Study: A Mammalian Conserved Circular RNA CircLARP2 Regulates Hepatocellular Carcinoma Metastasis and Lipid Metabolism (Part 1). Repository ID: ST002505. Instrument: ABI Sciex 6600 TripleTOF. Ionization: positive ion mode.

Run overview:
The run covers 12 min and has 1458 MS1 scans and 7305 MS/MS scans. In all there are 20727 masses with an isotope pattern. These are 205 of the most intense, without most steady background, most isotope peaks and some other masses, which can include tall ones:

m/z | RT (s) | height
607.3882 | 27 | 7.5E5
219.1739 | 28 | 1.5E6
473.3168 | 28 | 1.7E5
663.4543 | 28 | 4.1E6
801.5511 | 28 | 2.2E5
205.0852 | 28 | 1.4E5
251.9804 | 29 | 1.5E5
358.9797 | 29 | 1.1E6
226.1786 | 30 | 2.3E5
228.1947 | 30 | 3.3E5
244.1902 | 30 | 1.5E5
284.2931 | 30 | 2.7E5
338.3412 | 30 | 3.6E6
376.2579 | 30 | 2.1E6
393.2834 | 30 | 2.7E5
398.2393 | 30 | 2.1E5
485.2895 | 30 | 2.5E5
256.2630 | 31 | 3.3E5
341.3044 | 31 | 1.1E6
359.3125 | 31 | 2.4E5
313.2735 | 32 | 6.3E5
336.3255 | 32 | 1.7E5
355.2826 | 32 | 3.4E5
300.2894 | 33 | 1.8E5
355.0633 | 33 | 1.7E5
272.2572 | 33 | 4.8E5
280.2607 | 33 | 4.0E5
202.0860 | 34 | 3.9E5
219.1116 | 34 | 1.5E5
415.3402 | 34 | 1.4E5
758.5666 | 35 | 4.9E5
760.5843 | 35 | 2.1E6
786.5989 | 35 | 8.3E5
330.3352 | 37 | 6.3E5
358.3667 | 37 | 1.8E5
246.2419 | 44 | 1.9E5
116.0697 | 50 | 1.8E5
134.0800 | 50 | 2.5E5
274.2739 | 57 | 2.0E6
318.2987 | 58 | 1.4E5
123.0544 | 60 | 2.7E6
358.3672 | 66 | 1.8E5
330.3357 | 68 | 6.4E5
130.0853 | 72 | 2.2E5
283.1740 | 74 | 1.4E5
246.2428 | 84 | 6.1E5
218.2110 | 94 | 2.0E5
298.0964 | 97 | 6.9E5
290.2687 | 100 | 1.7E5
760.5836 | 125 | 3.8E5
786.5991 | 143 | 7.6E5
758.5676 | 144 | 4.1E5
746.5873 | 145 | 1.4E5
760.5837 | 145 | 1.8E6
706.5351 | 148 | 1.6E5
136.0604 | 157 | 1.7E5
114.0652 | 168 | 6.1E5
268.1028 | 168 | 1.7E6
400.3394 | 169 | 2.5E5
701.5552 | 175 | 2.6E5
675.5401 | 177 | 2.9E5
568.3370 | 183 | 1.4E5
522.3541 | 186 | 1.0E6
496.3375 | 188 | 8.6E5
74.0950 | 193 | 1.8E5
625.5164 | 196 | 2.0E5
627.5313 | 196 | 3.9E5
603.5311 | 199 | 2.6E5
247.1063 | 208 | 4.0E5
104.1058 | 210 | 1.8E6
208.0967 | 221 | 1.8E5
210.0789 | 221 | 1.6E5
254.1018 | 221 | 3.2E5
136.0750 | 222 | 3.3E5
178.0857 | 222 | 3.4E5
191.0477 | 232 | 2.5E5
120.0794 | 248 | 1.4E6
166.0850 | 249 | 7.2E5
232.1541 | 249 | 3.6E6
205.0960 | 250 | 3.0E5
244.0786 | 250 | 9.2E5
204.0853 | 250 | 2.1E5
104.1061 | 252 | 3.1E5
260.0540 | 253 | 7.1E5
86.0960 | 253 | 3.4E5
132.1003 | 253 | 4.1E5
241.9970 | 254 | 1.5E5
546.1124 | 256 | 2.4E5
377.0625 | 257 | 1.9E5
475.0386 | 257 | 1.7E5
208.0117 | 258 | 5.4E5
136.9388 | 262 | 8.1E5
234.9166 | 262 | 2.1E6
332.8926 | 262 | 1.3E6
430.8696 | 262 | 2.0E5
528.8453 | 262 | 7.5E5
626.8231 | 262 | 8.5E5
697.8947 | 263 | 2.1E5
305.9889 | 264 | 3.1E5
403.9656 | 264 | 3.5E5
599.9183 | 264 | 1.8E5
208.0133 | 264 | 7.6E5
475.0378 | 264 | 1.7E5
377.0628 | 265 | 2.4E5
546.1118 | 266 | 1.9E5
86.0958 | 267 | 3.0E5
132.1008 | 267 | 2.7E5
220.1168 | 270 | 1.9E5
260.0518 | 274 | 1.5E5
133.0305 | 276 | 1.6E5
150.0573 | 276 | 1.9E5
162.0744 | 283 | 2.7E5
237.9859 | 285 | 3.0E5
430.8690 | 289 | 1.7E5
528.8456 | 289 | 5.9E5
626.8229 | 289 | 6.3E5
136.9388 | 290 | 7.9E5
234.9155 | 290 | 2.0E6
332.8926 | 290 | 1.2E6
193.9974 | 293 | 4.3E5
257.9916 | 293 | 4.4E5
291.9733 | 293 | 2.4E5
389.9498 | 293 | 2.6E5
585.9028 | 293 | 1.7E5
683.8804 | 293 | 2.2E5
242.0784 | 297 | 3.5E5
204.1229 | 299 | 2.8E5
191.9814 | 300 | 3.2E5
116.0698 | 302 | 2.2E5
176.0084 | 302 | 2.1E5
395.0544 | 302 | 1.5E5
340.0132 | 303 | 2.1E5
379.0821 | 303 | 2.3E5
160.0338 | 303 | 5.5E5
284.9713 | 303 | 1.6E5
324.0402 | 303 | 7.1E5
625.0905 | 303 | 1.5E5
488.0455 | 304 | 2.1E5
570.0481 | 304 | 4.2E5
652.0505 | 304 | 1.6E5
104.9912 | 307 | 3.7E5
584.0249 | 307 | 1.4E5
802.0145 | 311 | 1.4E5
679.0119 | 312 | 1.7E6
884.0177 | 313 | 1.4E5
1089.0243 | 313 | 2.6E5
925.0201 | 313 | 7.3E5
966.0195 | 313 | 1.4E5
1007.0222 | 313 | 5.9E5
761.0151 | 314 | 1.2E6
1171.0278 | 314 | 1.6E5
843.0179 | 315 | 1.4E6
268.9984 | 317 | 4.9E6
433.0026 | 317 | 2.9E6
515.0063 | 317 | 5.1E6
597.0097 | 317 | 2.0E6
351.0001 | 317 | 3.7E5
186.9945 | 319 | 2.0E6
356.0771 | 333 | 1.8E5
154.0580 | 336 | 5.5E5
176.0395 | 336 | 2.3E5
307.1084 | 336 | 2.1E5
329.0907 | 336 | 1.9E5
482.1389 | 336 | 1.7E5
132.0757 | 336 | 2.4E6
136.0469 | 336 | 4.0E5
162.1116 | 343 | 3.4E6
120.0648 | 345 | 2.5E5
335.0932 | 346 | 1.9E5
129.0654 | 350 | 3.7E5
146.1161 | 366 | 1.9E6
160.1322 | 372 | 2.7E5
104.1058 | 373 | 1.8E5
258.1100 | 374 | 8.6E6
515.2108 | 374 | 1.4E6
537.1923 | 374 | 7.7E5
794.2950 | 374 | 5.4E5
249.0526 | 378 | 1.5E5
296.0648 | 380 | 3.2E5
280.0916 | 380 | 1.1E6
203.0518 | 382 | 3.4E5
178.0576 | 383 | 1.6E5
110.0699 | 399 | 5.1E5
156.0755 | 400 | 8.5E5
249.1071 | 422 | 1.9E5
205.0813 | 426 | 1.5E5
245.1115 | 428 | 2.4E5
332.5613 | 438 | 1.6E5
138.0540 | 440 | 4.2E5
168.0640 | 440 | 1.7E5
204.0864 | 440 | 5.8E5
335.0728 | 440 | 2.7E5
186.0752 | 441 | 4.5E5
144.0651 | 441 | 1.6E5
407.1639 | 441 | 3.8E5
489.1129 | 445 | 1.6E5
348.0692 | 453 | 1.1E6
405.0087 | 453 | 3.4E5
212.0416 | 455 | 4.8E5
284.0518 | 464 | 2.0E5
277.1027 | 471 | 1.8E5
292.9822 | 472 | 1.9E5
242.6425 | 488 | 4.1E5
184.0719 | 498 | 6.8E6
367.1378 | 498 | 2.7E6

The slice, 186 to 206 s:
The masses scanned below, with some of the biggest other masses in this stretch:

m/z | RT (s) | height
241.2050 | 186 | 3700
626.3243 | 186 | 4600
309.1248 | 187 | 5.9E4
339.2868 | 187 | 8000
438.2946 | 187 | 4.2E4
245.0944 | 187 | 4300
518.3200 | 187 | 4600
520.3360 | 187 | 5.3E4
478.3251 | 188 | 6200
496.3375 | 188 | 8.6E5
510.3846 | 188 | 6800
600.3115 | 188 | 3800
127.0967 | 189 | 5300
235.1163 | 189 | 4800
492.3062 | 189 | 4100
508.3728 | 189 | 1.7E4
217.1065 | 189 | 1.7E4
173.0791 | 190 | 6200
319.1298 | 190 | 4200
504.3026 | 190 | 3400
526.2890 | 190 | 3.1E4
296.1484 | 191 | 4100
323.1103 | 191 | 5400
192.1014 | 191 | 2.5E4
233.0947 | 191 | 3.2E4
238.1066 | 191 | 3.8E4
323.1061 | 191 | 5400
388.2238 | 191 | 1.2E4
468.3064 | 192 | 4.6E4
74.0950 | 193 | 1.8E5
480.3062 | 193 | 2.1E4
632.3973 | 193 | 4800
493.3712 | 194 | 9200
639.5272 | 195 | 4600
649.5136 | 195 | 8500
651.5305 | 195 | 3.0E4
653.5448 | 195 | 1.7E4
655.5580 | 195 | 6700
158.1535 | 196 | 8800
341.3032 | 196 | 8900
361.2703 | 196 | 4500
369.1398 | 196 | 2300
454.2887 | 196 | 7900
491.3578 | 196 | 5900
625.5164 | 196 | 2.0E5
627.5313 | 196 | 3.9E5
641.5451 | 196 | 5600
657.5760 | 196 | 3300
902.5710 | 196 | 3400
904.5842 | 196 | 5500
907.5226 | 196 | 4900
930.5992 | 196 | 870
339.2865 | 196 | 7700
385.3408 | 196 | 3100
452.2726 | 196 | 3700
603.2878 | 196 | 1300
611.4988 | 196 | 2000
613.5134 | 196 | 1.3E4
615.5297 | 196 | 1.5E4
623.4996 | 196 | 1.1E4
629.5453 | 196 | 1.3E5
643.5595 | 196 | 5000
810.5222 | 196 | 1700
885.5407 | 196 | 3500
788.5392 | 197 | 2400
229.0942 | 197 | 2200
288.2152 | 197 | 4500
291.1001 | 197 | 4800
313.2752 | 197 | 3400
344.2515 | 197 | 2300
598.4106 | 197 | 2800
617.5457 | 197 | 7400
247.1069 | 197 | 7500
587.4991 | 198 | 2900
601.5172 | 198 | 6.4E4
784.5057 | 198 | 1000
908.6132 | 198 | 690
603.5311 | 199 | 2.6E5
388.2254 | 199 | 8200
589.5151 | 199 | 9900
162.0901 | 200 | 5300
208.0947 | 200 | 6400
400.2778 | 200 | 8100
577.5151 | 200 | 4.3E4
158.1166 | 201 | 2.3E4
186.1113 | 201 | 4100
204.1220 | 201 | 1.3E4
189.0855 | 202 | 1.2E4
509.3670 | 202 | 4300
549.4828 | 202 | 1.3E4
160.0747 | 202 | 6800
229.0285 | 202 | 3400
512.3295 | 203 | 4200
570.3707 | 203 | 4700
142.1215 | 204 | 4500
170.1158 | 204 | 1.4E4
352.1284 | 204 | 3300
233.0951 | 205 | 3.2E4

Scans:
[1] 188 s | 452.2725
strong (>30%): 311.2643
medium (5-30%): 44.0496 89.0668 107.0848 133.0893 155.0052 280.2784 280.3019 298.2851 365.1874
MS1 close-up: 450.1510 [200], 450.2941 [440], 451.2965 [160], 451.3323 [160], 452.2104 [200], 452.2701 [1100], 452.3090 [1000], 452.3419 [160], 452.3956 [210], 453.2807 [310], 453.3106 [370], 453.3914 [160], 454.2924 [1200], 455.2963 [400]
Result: Best ion formula, uncertain: C21H43NO7P+. The spectrum may be mixed.

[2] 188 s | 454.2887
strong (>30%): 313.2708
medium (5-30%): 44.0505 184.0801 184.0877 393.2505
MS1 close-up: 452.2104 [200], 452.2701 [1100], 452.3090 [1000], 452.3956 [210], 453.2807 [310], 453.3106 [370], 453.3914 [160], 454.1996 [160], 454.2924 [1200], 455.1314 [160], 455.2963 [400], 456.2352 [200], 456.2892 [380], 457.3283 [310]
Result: C21H45NO7P+; most likely C21H44NO7P as [M+H]+. No structure assigned. (p = 0.83). Likely class: Glycerophospholipids. A better scan would help confirm this.
Peak formulas, by exact mass:
- 44.0505 C2H6N+
- 313.2708 C19H37O3+

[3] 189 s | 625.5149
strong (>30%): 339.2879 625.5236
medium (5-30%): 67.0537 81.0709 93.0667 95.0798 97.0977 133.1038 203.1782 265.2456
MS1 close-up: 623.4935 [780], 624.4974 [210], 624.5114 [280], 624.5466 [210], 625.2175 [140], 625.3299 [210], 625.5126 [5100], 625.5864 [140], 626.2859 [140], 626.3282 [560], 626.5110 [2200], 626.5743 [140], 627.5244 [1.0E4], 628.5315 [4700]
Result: Best ion formula, uncertain: C41H69O4+. A better scan would help confirm this. (p = 0.69).
Peak formulas, by exact mass:
- 67.0537 C5H7+
- 81.0709 C6H9+
- 203.1782 C15H23+
- 339.2879 C21H39O3+
- 625.5236 C41H69O4+ (precursor)

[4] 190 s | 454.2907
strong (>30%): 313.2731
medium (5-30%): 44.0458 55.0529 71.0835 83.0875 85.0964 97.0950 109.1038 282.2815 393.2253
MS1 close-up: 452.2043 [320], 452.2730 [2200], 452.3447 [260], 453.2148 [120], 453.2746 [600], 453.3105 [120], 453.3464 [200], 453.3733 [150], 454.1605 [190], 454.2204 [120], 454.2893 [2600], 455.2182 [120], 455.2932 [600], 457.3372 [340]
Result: Best ion formula, uncertain: C21H45NO7P+. (p = 0.89). Likely class: Glycerophospholipids.
Peak formulas, by exact mass:
- 55.0529 C4H7+
- 313.2731 C19H37O3+

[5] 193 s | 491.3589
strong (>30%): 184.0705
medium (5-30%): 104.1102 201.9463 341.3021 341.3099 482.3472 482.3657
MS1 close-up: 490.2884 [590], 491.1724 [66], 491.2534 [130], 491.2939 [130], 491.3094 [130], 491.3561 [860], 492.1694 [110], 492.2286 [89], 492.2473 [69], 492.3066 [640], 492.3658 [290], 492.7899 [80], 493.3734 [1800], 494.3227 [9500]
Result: Best ion formula, uncertain: C25H52N2O5P+. A better scan would help confirm this. Some main peaks are unassigned, so the spectrum may be mixed.

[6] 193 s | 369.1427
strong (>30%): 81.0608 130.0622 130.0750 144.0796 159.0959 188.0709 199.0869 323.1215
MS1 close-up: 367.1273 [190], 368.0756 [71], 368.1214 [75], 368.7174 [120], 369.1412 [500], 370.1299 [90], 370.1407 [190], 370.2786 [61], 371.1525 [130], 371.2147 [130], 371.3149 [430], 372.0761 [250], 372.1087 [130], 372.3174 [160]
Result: C20H21N2O5+; most likely C20H20N2O5 as [M+H]+. No structure assigned. (p = 0.83) Likely class: Carboxylic acids and derivatives. A better scan would help confirm this. The spectrum may be mixed.
Possible structures for C20H20N2O5 [M+H]+ (probability):
- O=C(O)C(Cc1ccc(O)cc1)NC(Cc1c[nH]c2ccccc12)C(=O)O: 0.21
- O=C(NC(Cc1ccc(O)cc1)C(=O)O)C(O)Cc1c[nH]c2ccccc12 (in silico): 0.03
- something else: 0.76
Peak formulas, by exact mass:
- 144.0796 C10H10N+
- 188.0709 C11H10NO2+
- 199.0869 C12H11N2O+

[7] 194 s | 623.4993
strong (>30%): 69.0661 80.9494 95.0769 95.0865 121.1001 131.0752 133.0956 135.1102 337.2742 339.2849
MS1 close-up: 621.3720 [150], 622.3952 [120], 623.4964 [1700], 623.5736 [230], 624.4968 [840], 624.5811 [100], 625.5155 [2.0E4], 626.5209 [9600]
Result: Best ion formula, uncertain: C41H67O4+. A better scan would help confirm this.

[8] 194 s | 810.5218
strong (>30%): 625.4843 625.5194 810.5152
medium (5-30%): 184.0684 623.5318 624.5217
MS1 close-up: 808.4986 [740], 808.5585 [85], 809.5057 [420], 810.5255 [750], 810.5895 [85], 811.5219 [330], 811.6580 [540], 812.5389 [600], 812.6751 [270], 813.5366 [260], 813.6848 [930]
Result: Composition C42H78NNaO10P+; not identified further. (p = 0.94) Likely class: Glycerophospholipids. Another ion of the same compound would help confirm this.

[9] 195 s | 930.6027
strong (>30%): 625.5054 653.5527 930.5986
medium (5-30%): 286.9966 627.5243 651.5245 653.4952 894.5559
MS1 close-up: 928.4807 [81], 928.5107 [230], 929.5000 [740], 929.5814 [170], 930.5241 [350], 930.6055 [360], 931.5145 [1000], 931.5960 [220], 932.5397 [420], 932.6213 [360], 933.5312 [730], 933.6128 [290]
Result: A weak lead: PI 40:5, C49H85O13P, [M+NH4]+. (p = 0.58) The spectrum may be mixed.
Peak formulas, by exact mass:
- 653.4952 C38H69O8+
- 653.5527 C43H73O4+
- 930.5986 C49H89NO13P+ (precursor)

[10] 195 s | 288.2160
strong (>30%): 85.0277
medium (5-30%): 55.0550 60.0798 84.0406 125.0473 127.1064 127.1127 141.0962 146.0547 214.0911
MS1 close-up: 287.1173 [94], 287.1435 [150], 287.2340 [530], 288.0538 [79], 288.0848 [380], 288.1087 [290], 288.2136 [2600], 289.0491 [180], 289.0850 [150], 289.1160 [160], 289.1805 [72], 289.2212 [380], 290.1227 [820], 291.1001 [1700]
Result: Composition C15H30NO4+; not identified further. (p = 0.94). Likely class: Fatty Acyls.
Peak formulas, by exact mass:
- 55.0550 C4H7+
- 60.0798 C3H10N+
- 85.0277 C4H5O2+
- 127.1127 C8H15O+

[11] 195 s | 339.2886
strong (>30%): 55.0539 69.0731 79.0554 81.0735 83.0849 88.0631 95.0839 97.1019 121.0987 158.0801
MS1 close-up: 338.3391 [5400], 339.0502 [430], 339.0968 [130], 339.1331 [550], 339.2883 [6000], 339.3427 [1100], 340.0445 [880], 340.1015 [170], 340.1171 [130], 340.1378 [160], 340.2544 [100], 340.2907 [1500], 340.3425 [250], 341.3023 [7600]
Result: Appears at about the same time as scan 3, whose fragments include this mass, so it may be a piece formed before the scan. Going by this scan only: Composition C21H39O3+; not identified further. Some main peaks are unassigned, so the spectrum may be mixed.

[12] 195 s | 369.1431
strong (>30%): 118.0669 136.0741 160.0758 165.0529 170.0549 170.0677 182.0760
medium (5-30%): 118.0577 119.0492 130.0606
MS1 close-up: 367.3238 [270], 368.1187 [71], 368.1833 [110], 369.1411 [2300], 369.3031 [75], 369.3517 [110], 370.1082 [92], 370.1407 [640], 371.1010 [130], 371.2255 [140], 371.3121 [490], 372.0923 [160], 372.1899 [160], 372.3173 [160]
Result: C20H21N2O5+; most likely C20H20N2O5 as [M+H]+. No structure assigned. (p = 0.81). Likely class: Carboxylic acids and derivatives.
Possible structures for C20H20N2O5 [M+H]+ (probability):
- O=C(O)C(Cc1ccc(O)cc1)NC(Cc1c[nH]c2ccccc12)C(=O)O: 0.26
- O=C(NC(Cc1ccc(O)cc1)C(=O)O)C(O)Cc1c[nH]c2ccccc12 (in silico): 0.04
- something else: 0.70
Peak formulas, by exact mass:
- 119.0492 C8H7O+
- 136.0741 C8H10NO+
- 160.0758 C10H10NO+
- 165.0529 C9H9O3+

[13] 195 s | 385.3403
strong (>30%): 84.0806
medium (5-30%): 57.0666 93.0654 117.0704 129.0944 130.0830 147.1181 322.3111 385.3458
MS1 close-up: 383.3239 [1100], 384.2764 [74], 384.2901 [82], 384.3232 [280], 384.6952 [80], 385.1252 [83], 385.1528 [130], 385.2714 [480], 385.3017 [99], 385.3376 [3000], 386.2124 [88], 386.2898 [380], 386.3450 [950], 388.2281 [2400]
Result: C22H45N2O3+; most likely C22H44N2O3 as [M+H]+. No structure assigned. (p = 0.94). Likely class: Carboxylic acids and derivatives.
Possible structures for C22H44N2O3 [M+H]+ (probability):
- 2-amino-6-(hexadecanoylamino)hexanoic acid, CCCCCCCCCCCCCCCC(=O)NCCCCC(N)C(=O)O: 0.18
- Lys-C16:0, CCCCCCCCCCCCCCCC(=O)NC(CCCCN)C(=O)O: 0.12
- something else: 0.70
Peak formulas, by exact mass:
- 84.0806 C5H10N+
- 93.0654 C2H9N2O2+
- 117.0704 C9H9+
- 322.3111 C21H40NO+ loss of CH5NO2
- 385.3458 C22H45N2O3+ (precursor)

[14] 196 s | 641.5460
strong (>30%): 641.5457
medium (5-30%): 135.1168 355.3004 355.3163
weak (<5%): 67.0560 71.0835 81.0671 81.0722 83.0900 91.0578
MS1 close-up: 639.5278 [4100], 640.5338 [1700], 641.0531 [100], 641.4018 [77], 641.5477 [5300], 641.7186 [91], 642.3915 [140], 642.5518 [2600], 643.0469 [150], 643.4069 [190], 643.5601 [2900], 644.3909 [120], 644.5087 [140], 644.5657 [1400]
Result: Low-mass fragments fit 135.1168 C10H15+. No formula scored well. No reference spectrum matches.

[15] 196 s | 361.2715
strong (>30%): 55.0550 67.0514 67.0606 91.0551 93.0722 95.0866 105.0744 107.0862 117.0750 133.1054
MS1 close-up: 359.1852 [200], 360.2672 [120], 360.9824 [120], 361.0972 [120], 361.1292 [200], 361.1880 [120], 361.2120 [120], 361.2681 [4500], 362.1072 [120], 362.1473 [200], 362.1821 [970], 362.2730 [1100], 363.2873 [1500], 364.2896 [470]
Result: Composition C21H38NaO3+; not identified further. Another ion of the same compound would help confirm this. Some main peaks are unassigned, so the spectrum may be mixed.

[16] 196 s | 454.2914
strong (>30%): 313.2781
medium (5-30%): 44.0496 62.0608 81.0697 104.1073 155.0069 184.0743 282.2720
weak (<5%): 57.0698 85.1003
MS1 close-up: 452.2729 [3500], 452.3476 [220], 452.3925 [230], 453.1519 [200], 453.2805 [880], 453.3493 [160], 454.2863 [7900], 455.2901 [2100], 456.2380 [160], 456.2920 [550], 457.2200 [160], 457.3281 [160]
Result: Composition C21H45NO7P+; not identified further. Some main peaks are unassigned, so the spectrum may be mixed.

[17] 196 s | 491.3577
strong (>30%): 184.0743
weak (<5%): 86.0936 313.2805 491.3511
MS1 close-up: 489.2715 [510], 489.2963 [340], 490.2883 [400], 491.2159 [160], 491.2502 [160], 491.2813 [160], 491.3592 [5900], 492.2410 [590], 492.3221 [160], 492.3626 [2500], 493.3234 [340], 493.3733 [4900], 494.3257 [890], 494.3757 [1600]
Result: Best ion formula, uncertain: C25H52N2O5P+. (p = 0.61)

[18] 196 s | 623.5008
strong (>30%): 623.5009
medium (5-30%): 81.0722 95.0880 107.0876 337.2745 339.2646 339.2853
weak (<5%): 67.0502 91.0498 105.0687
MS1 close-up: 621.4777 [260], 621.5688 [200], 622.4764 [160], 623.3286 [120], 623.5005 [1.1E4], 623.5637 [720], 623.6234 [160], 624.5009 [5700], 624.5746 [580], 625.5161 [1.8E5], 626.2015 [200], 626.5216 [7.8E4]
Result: Best ion formula, uncertain: C41H67O4+. A better scan would help confirm this.

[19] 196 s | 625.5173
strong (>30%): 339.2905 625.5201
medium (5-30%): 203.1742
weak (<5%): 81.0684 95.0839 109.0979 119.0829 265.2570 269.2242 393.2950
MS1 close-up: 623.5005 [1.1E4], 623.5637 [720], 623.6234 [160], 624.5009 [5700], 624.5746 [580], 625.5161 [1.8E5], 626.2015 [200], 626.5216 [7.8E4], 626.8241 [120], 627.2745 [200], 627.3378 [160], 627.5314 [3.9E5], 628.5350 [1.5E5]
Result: Best ion formula, uncertain: C41H69O4+. A better scan would help confirm this. (p = 0.69).
Peak formulas, by exact mass:
- 81.0684 C6H9+
- 95.0839 C7H11+
- 269.2242 C20H29+
- 339.2905 C21H39O3+
- 625.5201 C41H69O4+ (precursor)

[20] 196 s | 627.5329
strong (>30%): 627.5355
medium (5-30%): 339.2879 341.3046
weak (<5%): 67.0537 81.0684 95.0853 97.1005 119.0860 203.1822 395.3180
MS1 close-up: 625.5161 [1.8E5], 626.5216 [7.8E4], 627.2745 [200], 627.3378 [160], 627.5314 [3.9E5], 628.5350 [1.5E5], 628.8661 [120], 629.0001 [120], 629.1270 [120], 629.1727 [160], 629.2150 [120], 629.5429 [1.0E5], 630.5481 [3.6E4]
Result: Formula candidates: C41H71O4+ 0.66. Top candidate: [M+H]+ of C41H70O4. If C41H71O4+: fragments: 395.3180 C24H43O4+, 341.3046 C21H41O3+, 339.2879 C21H39O3+, 119.0860 C9H11+, 97.1005 C7H13+, 95.0853 C7H11+, 81.0684 C6H9+, 67.0537 C5H7+. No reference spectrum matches.

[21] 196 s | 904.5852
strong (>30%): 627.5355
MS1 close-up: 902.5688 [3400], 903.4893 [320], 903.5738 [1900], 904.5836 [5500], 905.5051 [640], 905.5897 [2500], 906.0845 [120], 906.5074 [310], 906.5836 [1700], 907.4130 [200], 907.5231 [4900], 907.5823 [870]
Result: Level 3: PI 38:4 | C47H83O13P | [M+NH4]+.
Peak formulas, by exact mass:
- 627.5355 C41H71O4+

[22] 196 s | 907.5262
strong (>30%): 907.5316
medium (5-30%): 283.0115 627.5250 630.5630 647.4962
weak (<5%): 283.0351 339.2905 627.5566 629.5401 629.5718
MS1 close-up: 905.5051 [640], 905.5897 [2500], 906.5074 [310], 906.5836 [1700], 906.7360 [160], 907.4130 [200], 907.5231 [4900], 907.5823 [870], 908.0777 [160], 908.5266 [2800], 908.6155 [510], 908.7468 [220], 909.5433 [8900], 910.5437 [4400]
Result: Composition C47H81NaO13P+; not identified further. Another ion of the same compound would help confirm this. (p = 0.94).
Peak formulas, by exact mass:
- 339.2905 C21H39O3+
- 907.5316 C47H81NaO13P+ (precursor)

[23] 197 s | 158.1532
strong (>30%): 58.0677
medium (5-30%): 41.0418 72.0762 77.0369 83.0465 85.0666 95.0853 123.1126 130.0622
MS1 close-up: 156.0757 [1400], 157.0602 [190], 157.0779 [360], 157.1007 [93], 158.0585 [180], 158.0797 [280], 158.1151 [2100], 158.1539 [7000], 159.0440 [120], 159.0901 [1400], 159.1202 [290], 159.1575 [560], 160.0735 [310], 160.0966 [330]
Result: Best ion formula, uncertain: C9H20NO+. Some main peaks are unassigned, so the spectrum may be mixed.

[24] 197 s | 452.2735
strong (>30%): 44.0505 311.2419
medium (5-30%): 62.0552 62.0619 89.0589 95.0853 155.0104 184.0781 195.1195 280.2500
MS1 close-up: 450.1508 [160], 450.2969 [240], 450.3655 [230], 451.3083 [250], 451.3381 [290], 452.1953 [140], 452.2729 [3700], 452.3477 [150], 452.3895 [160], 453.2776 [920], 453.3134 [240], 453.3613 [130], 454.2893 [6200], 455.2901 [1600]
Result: Best ion formula, uncertain: C21H43NO7P+. A better scan would help confirm this.

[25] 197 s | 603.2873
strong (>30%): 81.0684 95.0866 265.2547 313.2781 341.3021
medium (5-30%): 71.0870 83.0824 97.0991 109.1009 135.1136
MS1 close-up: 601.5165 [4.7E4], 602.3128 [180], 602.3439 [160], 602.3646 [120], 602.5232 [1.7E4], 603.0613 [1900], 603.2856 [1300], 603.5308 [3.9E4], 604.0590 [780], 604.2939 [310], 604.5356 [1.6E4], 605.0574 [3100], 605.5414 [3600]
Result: Low-mass fragments fit 109.1009 C8H13+, 95.0866 C7H11+. No formula scored well. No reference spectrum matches. The spectrum may be mixed.

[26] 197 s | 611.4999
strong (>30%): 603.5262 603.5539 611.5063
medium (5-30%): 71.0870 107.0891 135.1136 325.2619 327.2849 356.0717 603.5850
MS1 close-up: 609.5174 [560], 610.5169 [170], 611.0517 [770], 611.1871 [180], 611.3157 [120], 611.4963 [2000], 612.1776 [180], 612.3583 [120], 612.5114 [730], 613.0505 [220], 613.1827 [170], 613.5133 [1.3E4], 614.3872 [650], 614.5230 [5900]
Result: No formula scored well. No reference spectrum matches.

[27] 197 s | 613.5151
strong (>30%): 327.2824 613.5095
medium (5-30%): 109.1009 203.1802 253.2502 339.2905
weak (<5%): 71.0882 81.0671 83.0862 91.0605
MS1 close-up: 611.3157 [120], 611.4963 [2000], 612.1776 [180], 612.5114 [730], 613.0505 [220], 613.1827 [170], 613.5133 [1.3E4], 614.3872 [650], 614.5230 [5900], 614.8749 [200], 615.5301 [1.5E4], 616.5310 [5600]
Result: Low-mass fragments fit 109.1009 C8H13+, 83.0862 C6H11+. No formula scored well. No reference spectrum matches.

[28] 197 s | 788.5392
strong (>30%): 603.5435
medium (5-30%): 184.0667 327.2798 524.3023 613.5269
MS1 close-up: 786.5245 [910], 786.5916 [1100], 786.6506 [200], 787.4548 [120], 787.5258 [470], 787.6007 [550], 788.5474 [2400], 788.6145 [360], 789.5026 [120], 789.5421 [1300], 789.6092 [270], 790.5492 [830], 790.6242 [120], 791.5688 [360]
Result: A weak lead: PS 36:2, C42H78NO10P, [M+H]+. (p = 0.63).
Peak formulas, by exact mass:
- 603.5435 C36H76O4P+

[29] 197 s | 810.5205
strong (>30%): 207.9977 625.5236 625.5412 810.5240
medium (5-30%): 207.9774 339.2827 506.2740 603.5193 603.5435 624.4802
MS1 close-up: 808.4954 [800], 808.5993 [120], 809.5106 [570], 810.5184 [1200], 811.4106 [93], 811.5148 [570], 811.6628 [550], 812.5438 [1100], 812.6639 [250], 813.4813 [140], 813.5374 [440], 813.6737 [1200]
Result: A weak lead: PS 36:2, C42H78NO10P, [M+Na]+. Another ion of the same compound would help confirm this. (p = 0.59).
Peak formulas, by exact mass:
- 207.9977 C3H8NNaO6P+
- 810.5240 C42H78NNaO10P+ (precursor)

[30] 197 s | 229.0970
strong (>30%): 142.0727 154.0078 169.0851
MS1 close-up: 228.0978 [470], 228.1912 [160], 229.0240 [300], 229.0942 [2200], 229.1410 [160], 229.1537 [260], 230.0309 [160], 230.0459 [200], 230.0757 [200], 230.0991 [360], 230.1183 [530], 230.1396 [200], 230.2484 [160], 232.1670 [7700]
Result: Best ion formula, uncertain: C13H13N2O2+. Another ion of the same compound would help confirm this. Some main peaks are unassigned, so the spectrum may be mixed.

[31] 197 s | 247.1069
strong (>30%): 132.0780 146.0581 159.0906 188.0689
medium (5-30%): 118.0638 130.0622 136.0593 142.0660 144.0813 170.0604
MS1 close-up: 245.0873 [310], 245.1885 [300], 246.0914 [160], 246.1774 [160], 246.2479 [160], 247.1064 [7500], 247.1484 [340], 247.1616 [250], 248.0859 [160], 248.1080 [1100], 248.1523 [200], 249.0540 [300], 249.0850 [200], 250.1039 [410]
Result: [M+H]+, C13H14N2O3, CC(O)=NC(Cc1c[nH]c2ccccc12)C(=O)O, N-Acetyltryptophan [level 2]. (Organic acids and derivatives / Carboxylic acids and derivatives).
Peak formulas, by exact mass:
- 118.0638 C8H8N+ from *c1c[nH]c2ccccc12
- 142.0660 C10H8N+
- 144.0813 C10H10N+
- 159.0906 C10H11N2+ tryptophan immonium
- 170.0604 C11H8NO+ loss of C2H7NO2
- 188.0689 C11H10NO2+ from *C(Cc1c[nH]c2ccccc12)C(=O)O

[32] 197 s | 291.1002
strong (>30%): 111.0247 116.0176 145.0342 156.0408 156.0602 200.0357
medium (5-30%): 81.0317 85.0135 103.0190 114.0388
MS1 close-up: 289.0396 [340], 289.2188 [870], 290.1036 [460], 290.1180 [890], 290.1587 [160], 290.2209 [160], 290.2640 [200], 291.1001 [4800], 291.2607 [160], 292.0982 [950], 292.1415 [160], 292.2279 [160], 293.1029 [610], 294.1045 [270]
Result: Best ion formula, uncertain: C19H15O3+. Possibly formed in the source. Some main peaks are unassigned, so the spectrum may be mixed.

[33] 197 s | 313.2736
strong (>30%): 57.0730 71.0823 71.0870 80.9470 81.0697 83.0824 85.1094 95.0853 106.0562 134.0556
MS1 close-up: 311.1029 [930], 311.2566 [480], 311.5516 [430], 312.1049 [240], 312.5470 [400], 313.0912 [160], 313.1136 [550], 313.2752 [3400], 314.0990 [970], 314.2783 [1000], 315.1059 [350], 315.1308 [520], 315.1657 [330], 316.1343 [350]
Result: Comes out with scan 4, whose fragments include this mass, so it may be a piece broken off in the ion source. From this scan alone: Best ion formula, uncertain: C19H37O3+. Some main peaks are unassigned, so the spectrum may be mixed.

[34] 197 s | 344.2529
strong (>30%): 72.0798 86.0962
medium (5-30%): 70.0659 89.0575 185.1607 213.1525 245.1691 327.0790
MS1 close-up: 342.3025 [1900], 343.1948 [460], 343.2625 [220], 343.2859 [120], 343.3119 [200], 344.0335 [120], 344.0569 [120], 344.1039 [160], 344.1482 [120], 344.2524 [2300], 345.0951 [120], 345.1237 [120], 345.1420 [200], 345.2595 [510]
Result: C17H34N3O4+; most likely C17H33N3O4 as [M+H]+. No structure assigned. (p = 0.97). Likely class: Polypeptides.
Peak formulas, by exact mass:
- 70.0659 C4H8N+
- 72.0798 C4H10N+
- 86.0962 C5H12N+

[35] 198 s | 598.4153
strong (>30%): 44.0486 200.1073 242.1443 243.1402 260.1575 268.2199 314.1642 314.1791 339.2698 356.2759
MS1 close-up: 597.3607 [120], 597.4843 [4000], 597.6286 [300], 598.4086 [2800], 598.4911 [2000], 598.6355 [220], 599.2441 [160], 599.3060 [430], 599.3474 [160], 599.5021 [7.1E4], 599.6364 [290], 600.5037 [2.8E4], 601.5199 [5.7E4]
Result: Low-mass fragments fit 44.0486 C2H6N+. No formula scored well. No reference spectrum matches.

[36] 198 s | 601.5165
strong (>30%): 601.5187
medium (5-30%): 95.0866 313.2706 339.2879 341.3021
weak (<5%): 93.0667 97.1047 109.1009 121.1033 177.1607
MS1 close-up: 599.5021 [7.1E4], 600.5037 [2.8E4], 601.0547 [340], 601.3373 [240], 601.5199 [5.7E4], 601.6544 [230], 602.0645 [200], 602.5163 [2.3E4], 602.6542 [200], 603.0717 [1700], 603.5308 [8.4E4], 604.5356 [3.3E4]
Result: C39H69O4+; most likely C39H70O5 as [M+H-H2O]+. No structure assigned. A better scan would help confirm this. (p = 0.70).
Peak formulas, by exact mass:
- 95.0866 C7H11+
- 109.1009 C8H13+
- 313.2706 C19H37O3+
- 339.2879 C21H39O3+
- 341.3021 C21H41O3+
- 601.5187 C39H69O4+ (precursor)

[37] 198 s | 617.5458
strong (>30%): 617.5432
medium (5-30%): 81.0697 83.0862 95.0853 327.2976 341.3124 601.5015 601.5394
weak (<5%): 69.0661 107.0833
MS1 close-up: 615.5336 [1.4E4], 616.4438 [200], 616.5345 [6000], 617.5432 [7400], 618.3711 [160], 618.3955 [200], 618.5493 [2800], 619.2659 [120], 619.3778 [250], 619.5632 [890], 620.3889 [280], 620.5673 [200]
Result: Low-mass fragments fit 95.0853 C7H11+, 83.0862 C6H11+, 81.0697 C6H9+. No formula scored well. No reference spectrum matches.

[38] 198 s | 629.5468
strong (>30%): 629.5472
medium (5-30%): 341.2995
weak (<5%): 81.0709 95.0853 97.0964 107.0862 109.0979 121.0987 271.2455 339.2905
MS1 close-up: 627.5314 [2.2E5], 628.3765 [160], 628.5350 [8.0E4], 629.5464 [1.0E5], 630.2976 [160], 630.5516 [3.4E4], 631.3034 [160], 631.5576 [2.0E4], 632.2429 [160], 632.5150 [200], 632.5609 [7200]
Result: Low-mass fragments fit 107.0862 C8H11+, 95.0853 C7H11+, 81.0709 C6H9+. No formula scored well. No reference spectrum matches.

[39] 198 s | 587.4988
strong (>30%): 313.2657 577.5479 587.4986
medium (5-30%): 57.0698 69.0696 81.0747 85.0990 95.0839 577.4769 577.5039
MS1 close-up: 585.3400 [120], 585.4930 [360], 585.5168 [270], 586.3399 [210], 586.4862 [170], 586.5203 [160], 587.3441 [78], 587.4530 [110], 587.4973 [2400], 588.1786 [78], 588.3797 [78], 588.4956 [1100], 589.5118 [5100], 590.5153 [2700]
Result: Low-mass fragments fit 69.0696 C5H9+, 57.0698 C4H9+. No formula scored well. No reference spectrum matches.

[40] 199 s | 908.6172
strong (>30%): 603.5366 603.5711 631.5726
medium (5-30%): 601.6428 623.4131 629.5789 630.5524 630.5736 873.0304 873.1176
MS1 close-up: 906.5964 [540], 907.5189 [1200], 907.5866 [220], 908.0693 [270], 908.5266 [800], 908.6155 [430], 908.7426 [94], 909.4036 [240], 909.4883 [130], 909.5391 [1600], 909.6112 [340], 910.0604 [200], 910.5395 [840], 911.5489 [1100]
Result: Best ion formula, uncertain: C47H91NO13P+. (p = 0.59) The spectrum may be mixed.
Peak formulas, by exact mass:
- 603.5366 C39H71O4+
- 603.5711 C40H75O3+
- 630.5524 C37H77NO4P+

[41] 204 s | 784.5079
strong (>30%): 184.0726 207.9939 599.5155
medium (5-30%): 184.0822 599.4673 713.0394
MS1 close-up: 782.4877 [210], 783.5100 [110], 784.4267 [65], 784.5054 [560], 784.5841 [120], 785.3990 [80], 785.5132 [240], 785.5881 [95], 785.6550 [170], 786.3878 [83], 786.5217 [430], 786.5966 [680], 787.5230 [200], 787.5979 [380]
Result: C42H75NO10P+; most likely C42H74NO10P as [M+H]+. No structure assigned. (p = 0.89). Likely class: Glycerophospholipids. A better scan would help confirm this.
Peak formulas, by exact mass:
- 184.0726 C5H15NO4P+
- 184.0822 C5H14NO6+
- 599.5155 C36H72O4P+

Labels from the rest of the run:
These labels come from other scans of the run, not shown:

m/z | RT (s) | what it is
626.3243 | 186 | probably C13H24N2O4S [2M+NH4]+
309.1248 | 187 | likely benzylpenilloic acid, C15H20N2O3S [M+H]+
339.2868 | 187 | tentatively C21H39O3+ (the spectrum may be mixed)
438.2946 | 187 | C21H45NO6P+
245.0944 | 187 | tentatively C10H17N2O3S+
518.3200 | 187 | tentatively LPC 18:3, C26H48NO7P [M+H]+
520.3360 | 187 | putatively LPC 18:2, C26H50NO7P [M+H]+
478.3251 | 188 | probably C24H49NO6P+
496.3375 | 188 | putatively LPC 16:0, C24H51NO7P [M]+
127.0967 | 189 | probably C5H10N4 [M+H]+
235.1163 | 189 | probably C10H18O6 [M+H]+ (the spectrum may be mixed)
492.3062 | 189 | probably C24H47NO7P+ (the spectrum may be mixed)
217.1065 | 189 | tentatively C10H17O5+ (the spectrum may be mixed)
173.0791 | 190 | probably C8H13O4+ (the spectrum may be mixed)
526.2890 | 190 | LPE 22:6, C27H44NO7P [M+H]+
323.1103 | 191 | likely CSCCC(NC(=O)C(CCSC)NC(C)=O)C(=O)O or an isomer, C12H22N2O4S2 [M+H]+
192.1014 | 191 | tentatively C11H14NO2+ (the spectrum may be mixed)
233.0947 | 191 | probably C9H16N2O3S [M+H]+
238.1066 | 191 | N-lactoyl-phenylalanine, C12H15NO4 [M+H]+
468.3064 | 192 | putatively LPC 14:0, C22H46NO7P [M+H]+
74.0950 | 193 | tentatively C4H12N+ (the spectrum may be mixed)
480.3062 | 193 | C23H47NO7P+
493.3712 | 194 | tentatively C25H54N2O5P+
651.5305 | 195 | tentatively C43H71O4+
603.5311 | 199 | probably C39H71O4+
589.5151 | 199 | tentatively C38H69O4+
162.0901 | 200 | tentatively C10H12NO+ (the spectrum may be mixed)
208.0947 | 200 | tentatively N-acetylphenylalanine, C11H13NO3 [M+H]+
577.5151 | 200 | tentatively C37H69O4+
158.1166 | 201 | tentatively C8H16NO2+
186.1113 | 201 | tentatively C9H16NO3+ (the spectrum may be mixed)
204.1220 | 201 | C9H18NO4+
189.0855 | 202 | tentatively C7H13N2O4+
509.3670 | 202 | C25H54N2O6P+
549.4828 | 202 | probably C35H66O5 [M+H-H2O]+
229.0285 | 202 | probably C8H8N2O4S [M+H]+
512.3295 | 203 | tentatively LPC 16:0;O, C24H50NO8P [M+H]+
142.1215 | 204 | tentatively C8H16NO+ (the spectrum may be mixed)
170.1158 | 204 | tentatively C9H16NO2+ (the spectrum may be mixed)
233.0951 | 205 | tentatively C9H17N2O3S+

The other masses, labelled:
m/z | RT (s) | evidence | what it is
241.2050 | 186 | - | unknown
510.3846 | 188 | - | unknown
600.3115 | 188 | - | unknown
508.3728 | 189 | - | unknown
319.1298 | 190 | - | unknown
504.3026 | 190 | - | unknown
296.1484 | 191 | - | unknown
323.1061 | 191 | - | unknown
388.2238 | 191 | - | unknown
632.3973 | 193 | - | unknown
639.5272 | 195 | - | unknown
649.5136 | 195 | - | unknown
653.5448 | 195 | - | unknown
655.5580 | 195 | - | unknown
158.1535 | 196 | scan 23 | tentatively C9H20NO+ (the spectrum may be mixed)
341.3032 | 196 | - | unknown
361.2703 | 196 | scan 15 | probably C21H38NaO3+ (the spectrum may be mixed)
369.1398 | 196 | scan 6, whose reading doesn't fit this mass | unknown
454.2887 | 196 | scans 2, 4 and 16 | probably C21H44NO7P [M+H]+
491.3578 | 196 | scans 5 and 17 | tentatively C25H52N2O5P+ (the spectrum may be mixed)
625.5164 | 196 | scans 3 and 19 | tentatively C41H69O4+
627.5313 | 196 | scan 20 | unknown
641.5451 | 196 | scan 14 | unknown
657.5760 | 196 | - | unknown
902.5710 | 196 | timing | probably [M+NH4]+ of the molecule that gives 907.5226 (C47H81O13P)
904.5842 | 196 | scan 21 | PI 38:4, C47H83O13P [M+NH4]+
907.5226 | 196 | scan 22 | probably C47H81NaO13P+, which with 885.5407 and 902.5710 fits [M+Na]+ of C47H81O13P
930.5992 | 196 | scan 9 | tentatively PI 40:5, C49H85O13P [M+NH4]+ (the spectrum may be mixed)
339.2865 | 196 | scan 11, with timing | C21H39O3+, probably an in-source fragment of the molecule that gives 601.5172 (C39H70O5)
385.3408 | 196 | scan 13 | probably C22H44N2O3 [M+H]+
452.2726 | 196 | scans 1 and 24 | tentatively C21H43NO7P+ (the spectrum may be mixed)
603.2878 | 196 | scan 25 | unknown
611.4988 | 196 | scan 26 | unknown
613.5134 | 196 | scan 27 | unknown
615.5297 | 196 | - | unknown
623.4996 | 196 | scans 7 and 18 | tentatively C41H67O4+
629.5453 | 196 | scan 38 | unknown
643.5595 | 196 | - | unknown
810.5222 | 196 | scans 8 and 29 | tentatively PS 36:2, C42H78NO10P [M+Na]+
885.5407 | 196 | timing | probably [M+H]+ of the molecule that gives 907.5226 (C47H81O13P)
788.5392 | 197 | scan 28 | tentatively PS 36:2, C42H78NO10P [M+H]+
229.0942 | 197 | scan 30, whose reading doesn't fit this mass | unknown
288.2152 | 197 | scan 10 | C15H30NO4+
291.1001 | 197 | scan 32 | tentatively C19H15O3+ (the spectrum may be mixed)
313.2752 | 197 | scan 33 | tentatively C19H37O3+ (the spectrum may be mixed)
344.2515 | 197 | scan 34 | probably C17H33N3O4 [M+H]+
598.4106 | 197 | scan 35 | unknown
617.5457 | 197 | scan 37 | unknown
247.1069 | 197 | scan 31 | putatively N-Acetyltryptophan, C13H14N2O3 [M+H]+
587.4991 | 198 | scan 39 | unknown
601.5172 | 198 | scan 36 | probably C39H70O5 [M+H-H2O]+
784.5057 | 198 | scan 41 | probably C42H74NO10P [M+H]+
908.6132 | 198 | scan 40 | tentatively C47H91NO13P+ (the spectrum may be mixed)
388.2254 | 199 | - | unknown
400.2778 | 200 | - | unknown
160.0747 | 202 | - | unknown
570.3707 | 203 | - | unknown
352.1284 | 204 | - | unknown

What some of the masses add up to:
- At 196 s, 3 masses probably come from one molecule, C47H81O13P: 907.5226 [M+Na]+, 885.5407 [M+H]+ and 902.5710 [M+NH4]+.
- At 198 s, 2 masses probably come from one molecule, C39H70O5: 601.5172 [M+H-H2O]+ and 339.2865 fragment.